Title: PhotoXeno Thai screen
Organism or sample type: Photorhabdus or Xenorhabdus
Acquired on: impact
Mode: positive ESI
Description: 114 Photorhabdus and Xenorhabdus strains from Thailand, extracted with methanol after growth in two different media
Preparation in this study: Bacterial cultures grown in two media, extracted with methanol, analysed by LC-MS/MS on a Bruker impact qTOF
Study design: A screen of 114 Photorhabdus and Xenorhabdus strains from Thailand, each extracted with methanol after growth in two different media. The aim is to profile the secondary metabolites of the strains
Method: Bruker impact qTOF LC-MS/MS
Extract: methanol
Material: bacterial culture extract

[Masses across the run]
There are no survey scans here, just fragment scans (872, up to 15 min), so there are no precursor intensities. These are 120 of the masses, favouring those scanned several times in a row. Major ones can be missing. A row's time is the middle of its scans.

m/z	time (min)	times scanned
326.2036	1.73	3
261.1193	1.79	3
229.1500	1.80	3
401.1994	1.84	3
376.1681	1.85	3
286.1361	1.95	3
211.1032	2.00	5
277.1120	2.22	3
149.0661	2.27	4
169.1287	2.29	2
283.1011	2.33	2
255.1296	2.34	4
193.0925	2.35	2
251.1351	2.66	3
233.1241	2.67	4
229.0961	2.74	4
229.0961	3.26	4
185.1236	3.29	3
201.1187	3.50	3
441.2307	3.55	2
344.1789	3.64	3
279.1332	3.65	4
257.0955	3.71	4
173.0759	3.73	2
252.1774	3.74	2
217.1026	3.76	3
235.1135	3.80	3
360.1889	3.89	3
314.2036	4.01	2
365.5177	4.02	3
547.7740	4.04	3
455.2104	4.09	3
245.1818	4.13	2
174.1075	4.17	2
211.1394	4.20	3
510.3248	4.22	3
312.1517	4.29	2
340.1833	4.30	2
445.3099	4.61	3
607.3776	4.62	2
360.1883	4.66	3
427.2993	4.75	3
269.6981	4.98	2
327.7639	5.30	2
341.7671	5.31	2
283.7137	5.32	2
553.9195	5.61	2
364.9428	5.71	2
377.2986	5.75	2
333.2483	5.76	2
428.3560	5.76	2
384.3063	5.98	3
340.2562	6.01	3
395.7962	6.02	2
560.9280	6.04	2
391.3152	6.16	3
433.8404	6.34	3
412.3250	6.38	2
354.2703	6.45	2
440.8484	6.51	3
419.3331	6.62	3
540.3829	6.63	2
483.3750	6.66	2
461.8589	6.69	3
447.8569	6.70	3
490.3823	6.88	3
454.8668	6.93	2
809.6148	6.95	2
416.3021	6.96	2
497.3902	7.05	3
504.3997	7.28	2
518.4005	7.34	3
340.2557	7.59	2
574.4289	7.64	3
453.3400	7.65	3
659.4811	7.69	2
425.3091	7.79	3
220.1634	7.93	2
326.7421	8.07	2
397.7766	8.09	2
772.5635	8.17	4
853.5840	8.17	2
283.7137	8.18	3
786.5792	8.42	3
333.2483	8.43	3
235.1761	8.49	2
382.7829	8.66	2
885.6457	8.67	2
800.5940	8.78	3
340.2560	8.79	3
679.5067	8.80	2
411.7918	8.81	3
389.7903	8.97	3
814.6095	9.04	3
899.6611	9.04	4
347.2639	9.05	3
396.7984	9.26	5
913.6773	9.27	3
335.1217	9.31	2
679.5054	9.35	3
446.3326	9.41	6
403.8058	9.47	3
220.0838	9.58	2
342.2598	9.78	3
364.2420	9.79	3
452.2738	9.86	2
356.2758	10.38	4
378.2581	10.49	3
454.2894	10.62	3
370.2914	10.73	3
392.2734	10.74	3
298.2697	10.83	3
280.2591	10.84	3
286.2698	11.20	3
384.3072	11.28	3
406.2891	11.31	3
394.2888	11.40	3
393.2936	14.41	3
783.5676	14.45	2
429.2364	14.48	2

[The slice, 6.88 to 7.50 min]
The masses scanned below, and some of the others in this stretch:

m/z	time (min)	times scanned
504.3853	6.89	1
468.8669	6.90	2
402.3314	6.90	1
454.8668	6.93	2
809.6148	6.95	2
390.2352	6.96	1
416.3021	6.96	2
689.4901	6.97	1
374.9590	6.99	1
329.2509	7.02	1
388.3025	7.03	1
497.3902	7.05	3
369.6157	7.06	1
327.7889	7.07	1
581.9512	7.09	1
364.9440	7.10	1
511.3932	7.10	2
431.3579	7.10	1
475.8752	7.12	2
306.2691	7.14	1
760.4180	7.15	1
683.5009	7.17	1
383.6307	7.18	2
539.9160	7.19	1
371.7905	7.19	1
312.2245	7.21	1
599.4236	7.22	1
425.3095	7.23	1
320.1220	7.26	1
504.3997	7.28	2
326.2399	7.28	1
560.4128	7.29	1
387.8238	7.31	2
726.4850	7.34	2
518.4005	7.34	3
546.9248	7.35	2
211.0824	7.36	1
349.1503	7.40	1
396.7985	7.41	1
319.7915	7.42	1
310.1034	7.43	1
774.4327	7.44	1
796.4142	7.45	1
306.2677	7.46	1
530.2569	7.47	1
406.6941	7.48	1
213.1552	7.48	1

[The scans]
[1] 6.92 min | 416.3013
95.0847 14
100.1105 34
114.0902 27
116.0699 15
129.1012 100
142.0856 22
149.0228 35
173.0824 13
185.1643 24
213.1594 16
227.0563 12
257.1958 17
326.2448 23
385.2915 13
Small ions: 116.0699 C5H10NO2+, 100.1105 C6H14N+. No confident formula. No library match.

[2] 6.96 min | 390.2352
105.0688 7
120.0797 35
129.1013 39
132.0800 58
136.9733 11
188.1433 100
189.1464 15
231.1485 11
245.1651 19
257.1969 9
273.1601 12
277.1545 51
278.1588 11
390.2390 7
Best ion formula, uncertain: C21H32N3O4+. (p = 0.78).
Peak assignments: 105.0688 C8H9+; 120.0797 C8H10N+; 132.0800 C9H10N+; 188.1433 C13H18N+; 231.1485 C14H19N2O+; 245.1651 C15H21N2O+; 273.1601 C16H21N2O2+; 390.2390 C21H32N3O4+ precursor

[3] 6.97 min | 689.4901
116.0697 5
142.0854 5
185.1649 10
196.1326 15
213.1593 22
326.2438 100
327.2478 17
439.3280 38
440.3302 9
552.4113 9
Likely formula C37H64N6O6 ([M+H]+, ion C37H65N6O6+). (p = 0.71).
Peak assignments: 116.0697 C5H10NO2+; 185.1649 C10H21N2O+; 196.1326 C11H18NO2+
Possible structures for C37H64N6O6 [M+H]+ (probability): 0.08 CNC(C(=O)NC(C(=O)N(C)C(C(=O)N(C)C(C(=O)N(C)C(C(=O)NCCc1ccc(O)cc1)C(C)C)C(C)C)C(C)C)C(C)C)C(C)C; 0.07 CNC(C(=O)NC(C(=O)N(C)C(C(=O)N(C)C(C(=O)N(C)C(C(=O)NCC(O)c1ccccc1)C(C)C)C(C)C)C(C)C)C(C)C)C(C)C; 0.05 CNC(C(=O)NC(C(=O)N(C)C(C(=O)N(C)C(C(=O)N(C)C(C(=O)NCCc1ccccc1O)C(C)C)C(C)C)C(C)C)C(C)C)C(C)C (in silico); 0.03 CNC(C(=O)NC(C(=O)N(C)C(C(=O)N(C)C(C(=O)N(C)C(C(=O)NCCc1cccc(O)c1)C(C)C)C(C)C)C(C)C)C(C)C)C(C)C (in silico); 0.77 none of these

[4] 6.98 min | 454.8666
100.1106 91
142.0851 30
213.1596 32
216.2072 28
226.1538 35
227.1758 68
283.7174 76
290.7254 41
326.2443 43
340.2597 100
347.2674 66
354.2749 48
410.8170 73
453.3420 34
Small ions: 100.1106 C6H14N+. No confident formula. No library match.

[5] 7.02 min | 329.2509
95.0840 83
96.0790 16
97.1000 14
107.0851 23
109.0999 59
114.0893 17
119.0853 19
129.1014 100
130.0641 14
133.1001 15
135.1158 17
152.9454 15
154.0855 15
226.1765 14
Best ion formula, uncertain: C16H33N4O3+. A better scan would help confirm this. (p = 0.73).
Peak assignments: 95.0840 C7H11+; 96.0790 C6H10N+; 97.1000 C7H13+; 107.0851 C8H11+; 109.0999 C8H13+; 119.0853 C9H11+; 130.0641 C9H8N+; 133.1001 C10H13+; 135.1158 C10H15+; 154.0855 C8H12NO2+; 226.1765 C13H24NO2+
Possible structures for C16H32N4O3 [M+H]+ (probability): 0.07 C10:0 N-Acyl Arginine, CCCCCCCCCC(=O)NC(CCCNC(=N)N)C(=O)O (in silico); 0.93 none of these

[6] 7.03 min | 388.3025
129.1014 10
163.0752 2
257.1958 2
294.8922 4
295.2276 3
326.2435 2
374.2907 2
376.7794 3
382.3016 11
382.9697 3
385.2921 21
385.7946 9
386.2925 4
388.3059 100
No confident formula. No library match.

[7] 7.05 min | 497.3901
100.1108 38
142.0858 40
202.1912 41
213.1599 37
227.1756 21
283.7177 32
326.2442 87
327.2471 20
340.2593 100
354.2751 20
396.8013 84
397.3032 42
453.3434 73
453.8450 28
Small ions: 100.1108 C6H14N+. No confident formula. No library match.

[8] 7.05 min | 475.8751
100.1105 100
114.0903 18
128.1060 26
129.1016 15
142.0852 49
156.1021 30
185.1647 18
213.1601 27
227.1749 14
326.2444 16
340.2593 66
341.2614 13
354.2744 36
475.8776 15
Small ions: 100.1105 C6H14N+. No confident formula. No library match.

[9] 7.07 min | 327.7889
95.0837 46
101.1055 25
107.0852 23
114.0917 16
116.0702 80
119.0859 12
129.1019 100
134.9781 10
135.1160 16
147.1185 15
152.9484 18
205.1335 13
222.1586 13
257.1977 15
Small ions: 116.0702 C5H10NO2+, 101.1055 C5H13N2+. No confident formula. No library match.

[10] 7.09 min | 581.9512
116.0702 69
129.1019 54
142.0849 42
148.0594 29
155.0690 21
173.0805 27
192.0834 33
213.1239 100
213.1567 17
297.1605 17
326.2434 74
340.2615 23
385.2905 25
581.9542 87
Small ions: 116.0702 C5H10NO2+. No confident formula. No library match.

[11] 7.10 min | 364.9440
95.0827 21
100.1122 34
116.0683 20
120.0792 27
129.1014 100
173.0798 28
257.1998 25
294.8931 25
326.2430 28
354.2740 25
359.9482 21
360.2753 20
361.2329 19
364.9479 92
Small ions: 116.0683 C5H10NO2+, 100.1122 C6H14N+. No confident formula. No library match.

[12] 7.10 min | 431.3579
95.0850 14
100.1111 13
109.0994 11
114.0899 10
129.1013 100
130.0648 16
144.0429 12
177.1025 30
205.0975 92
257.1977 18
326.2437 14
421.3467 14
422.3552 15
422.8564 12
Small ions: 100.1111 C6H14N+. Ranked ion formulas (unconfirmed): C27H47N2O2+, score 0.15. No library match.

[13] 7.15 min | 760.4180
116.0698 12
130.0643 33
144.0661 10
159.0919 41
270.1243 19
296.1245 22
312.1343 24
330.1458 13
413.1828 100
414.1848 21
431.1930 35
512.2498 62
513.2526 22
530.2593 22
Likely formula C37H57N7O10 ([M+H]+, ion C37H58N7O10+). (p = 0.82).
Peak assignments: 116.0698 C5H10NO2+; 130.0643 C9H8N+; 144.0661 C6H10NO3+; 159.0919 C10H11N2+

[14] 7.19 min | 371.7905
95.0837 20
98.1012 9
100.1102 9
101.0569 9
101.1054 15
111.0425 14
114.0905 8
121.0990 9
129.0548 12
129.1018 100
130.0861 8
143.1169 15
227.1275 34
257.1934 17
Small ions: 101.1054 C5H13N2+, 100.1102 C6H14N+. No confident formula. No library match.

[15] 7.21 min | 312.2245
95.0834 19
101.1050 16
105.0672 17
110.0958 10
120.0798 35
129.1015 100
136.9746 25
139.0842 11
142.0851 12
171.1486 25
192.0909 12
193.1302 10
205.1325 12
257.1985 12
Small ions: 101.1050 C5H13N2+. No confident formula. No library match.

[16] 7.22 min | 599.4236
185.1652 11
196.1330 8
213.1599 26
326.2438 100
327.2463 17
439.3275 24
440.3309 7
Tentatively Rhabdopeptide I, CNC(C(=O)NC(C(=O)N(C)C(C(=O)N(C)C(C(=O)NCCc1c[nH]c2ccccc12)C(C)C)C(C)C)C(C)C)C(C)C or a related isomer (C33H54N6O4, [M+H]+). (p = 0.53). Class: Carboxylic acids and derivatives.
Peak assignments: 185.1652 C10H21N2O+; 196.1330 C11H18NO2+

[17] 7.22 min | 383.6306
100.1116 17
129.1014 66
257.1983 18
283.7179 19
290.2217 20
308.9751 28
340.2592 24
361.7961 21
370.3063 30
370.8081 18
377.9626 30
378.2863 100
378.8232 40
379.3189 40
Small ions: 100.1116 C6H14N+. No confident formula. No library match.

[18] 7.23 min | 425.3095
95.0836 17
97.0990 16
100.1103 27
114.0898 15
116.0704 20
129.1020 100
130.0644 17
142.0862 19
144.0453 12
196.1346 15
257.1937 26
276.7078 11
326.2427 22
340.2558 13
Small ions: 116.0704 C5H10NO2+, 100.1103 C6H14N+, 97.0990 C7H13+. No confident formula. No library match.

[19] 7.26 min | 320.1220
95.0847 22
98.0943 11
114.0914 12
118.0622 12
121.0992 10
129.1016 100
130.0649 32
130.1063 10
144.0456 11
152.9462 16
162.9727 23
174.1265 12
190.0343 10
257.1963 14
Small ions: 98.0943 C6H12N+. No confident formula. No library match.

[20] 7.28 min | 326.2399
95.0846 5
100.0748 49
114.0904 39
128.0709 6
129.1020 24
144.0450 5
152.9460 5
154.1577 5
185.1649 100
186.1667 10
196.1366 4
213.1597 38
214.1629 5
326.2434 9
Best ion formula, uncertain: C17H32N3O3+. May be an in-source fragment. (p = 0.87).
Peak assignments: 95.0846 C7H11+; 100.0748 C5H10NO+; 114.0904 C6H12NO+; 128.0709 C6H10NO2+; 144.0450 C9H6NO+; 154.1577 C10H20N+; 185.1649 C10H21N2O+; 326.2434 C17H32N3O3+ precursor

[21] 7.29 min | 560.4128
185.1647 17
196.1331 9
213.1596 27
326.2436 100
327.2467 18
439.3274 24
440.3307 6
Tentatively CNC(C(=O)NC(C(=O)N(C)C(C(=O)N(C)C(C(=O)NCCc1ccccc1)C(C)C)C(C)C)C(C)C)C(C)C or a related isomer (C31H53N5O4, [M+H]+). (p = 0.55). Class: Carboxylic acids and derivatives.
Peak assignments: 185.1647 C10H21N2O+; 196.1331 C11H18NO2+

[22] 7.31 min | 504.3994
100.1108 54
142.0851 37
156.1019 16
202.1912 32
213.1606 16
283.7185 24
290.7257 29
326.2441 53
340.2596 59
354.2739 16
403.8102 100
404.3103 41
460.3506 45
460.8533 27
Small ions: 100.1108 C6H14N+. No confident formula. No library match.

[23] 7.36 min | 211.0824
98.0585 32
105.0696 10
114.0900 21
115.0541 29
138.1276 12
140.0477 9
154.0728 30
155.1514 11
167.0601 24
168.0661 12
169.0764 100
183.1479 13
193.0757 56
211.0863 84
Likely formula C13H10N2O ([M+H]+, ion C13H11N2O+). (p = 0.83).
Peak assignments: 115.0541 C9H7+ (C4H4N2O lost); 140.0477 C10H6N+ (C3H5NO lost); 167.0601 C11H7N2+ (C2H4O lost); 169.0764 C11H9N2+ (C2H2O lost); 193.0757 C13H9N2+ (H2O lost); 211.0863 C13H11N2O+ precursor
Possible structures for C13H10N2O [M+H]+ (probability): 0.26 1-acetyl beta carboline, CC(=O)c1nccc2c1[nH]c1ccccc12; 0.74 none of these

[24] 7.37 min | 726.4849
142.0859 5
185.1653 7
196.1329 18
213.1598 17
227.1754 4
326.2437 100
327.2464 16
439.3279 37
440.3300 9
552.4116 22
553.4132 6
Likely formula C39H63N7O6 ([M+H]+, ion C39H64N7O6+). (p = 0.81).
Peak assignments: 185.1653 C10H21N2O+; 196.1329 C11H18NO2+
Possible structures for C39H63N7O6 [M+H]+ (probability): 0.15 CNC(C(=O)NC(C(=O)N(C)C(C(=O)N(C)C(C(=O)N(C)C(C(=O)NCC(=O)c1c[nH]c2ccccc12)C(C)C)C(C)C)C(C)C)C(C)C)C(C)C (in silico); 0.03 CC(C)C(N)C(=O)N(C)C(C(=O)N(C)C(C(=O)N(C)C(C(=O)N(C)C(C(=O)NCC(=O)c1c[nH]c2ccccc12)C(C)C)C(C)C)C(C)C)C(C)C (in silico); 0.82 none of these

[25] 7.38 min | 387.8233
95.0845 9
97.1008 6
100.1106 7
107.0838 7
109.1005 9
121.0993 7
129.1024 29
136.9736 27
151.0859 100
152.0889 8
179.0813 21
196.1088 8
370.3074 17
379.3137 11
Small ions: 100.1106 C6H14N+, 97.1008 C7H13+. No confident formula. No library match.

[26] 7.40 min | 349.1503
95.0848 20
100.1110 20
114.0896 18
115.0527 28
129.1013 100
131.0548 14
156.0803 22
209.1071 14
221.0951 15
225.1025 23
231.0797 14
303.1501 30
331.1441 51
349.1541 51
Small ions: 100.1110 C6H14N+. No confident formula. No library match.

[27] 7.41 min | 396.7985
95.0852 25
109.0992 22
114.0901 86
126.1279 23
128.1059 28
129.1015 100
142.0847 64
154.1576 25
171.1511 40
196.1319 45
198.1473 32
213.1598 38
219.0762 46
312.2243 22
Small ions: 154.1576 C10H20N+, 126.1279 C8H16N+. No confident formula. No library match.

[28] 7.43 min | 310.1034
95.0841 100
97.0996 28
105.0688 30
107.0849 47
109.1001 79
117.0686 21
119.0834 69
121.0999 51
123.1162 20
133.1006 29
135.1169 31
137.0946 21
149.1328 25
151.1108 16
Small ions: 135.1169 C10H15+, 97.0996 C7H13+. No confident formula. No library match.

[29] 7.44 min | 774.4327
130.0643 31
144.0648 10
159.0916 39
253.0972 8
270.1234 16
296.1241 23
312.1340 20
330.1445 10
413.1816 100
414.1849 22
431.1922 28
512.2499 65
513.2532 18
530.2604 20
Likely formula C38H59N7O10 ([M+H]+, ion C38H60N7O10+). (p = 0.80).
Peak assignments: 130.0643 C9H8N+; 144.0648 C6H10NO3+; 159.0916 C10H11N2+; 530.2604 C26H36N5O7+

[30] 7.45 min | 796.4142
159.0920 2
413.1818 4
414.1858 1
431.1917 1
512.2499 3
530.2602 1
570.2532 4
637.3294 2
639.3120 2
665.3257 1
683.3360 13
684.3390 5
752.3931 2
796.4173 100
Appears at about the same time as scan 29, and the two masses fit one molecule, C38H59N7O10, as [M+H]+ there and [M+Na]+ here. That would make the ion C38H59N7NaO10+.
Peak assignments: 159.0920 C10H11N2+; 796.4173 C38H59N7NaO10+ precursor

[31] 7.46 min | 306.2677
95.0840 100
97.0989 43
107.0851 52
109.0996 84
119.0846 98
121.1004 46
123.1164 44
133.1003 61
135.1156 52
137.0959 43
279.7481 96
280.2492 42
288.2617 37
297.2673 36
Small ions: 97.0989 C7H13+. No confident formula. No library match.

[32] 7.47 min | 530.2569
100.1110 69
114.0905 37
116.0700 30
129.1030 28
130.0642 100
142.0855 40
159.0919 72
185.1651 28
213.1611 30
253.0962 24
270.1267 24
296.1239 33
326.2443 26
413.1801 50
Small ions: 116.0700 C5H10NO2+, 100.1110 C6H14N+. No confident formula. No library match.

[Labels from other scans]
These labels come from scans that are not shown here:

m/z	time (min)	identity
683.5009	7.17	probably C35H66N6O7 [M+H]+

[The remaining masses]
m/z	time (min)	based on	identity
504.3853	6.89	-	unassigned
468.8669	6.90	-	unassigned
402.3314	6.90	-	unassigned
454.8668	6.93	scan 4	unassigned
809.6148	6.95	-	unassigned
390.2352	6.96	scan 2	tentatively C21H32N3O4+
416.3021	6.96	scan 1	unassigned
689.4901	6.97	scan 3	probably C37H64N6O6 [M+H]+
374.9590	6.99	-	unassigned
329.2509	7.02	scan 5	tentatively C16H33N4O3+
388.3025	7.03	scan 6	unassigned
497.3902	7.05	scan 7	unassigned
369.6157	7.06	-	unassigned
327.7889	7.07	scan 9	unassigned
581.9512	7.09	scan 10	unassigned
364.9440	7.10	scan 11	unassigned
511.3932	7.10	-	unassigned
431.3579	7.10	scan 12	unassigned
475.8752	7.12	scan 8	unassigned
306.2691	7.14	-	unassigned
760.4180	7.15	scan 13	probably C37H57N7O10 [M+H]+
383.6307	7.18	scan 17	unassigned
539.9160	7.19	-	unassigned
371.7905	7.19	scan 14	unassigned
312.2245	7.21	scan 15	unassigned
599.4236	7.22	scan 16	tentatively Rhabdopeptide I or an isomer, C33H54N6O4 [M+H]+
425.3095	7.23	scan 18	unassigned
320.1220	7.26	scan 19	unassigned
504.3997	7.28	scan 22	unassigned
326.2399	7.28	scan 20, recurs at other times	tentatively C17H32N3O3+ (perhaps background, or a peak's tail)
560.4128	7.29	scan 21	tentatively CNC(C(=O)NC(C(=O)N(C)C(C(=O)N(C)C(C(=O)NCCc1ccccc1)C(C)C)C(C)C)C(C)C)C(C)C or an isomer, C31H53N5O4 [M+H]+
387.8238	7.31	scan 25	unassigned
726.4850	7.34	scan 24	probably C39H63N7O6 [M+H]+
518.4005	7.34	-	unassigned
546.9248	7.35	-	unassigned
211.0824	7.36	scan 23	probably C13H10N2O [M+H]+
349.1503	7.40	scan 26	unassigned
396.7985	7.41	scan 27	unassigned
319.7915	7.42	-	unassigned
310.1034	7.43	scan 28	unassigned
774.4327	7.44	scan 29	probably C38H59N7O10 [M+H]+
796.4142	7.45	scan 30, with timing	probably [M+Na]+ of the molecule that gives 774.4327 (C38H59N7O10)
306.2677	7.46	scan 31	unassigned
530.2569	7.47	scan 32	unassigned
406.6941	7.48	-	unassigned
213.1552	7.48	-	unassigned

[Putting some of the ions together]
- At 7.44 min, 2 masses probably come from one molecule, C38H59N7O10: 774.4327 [M+H]+ and 796.4142 [M+Na]+.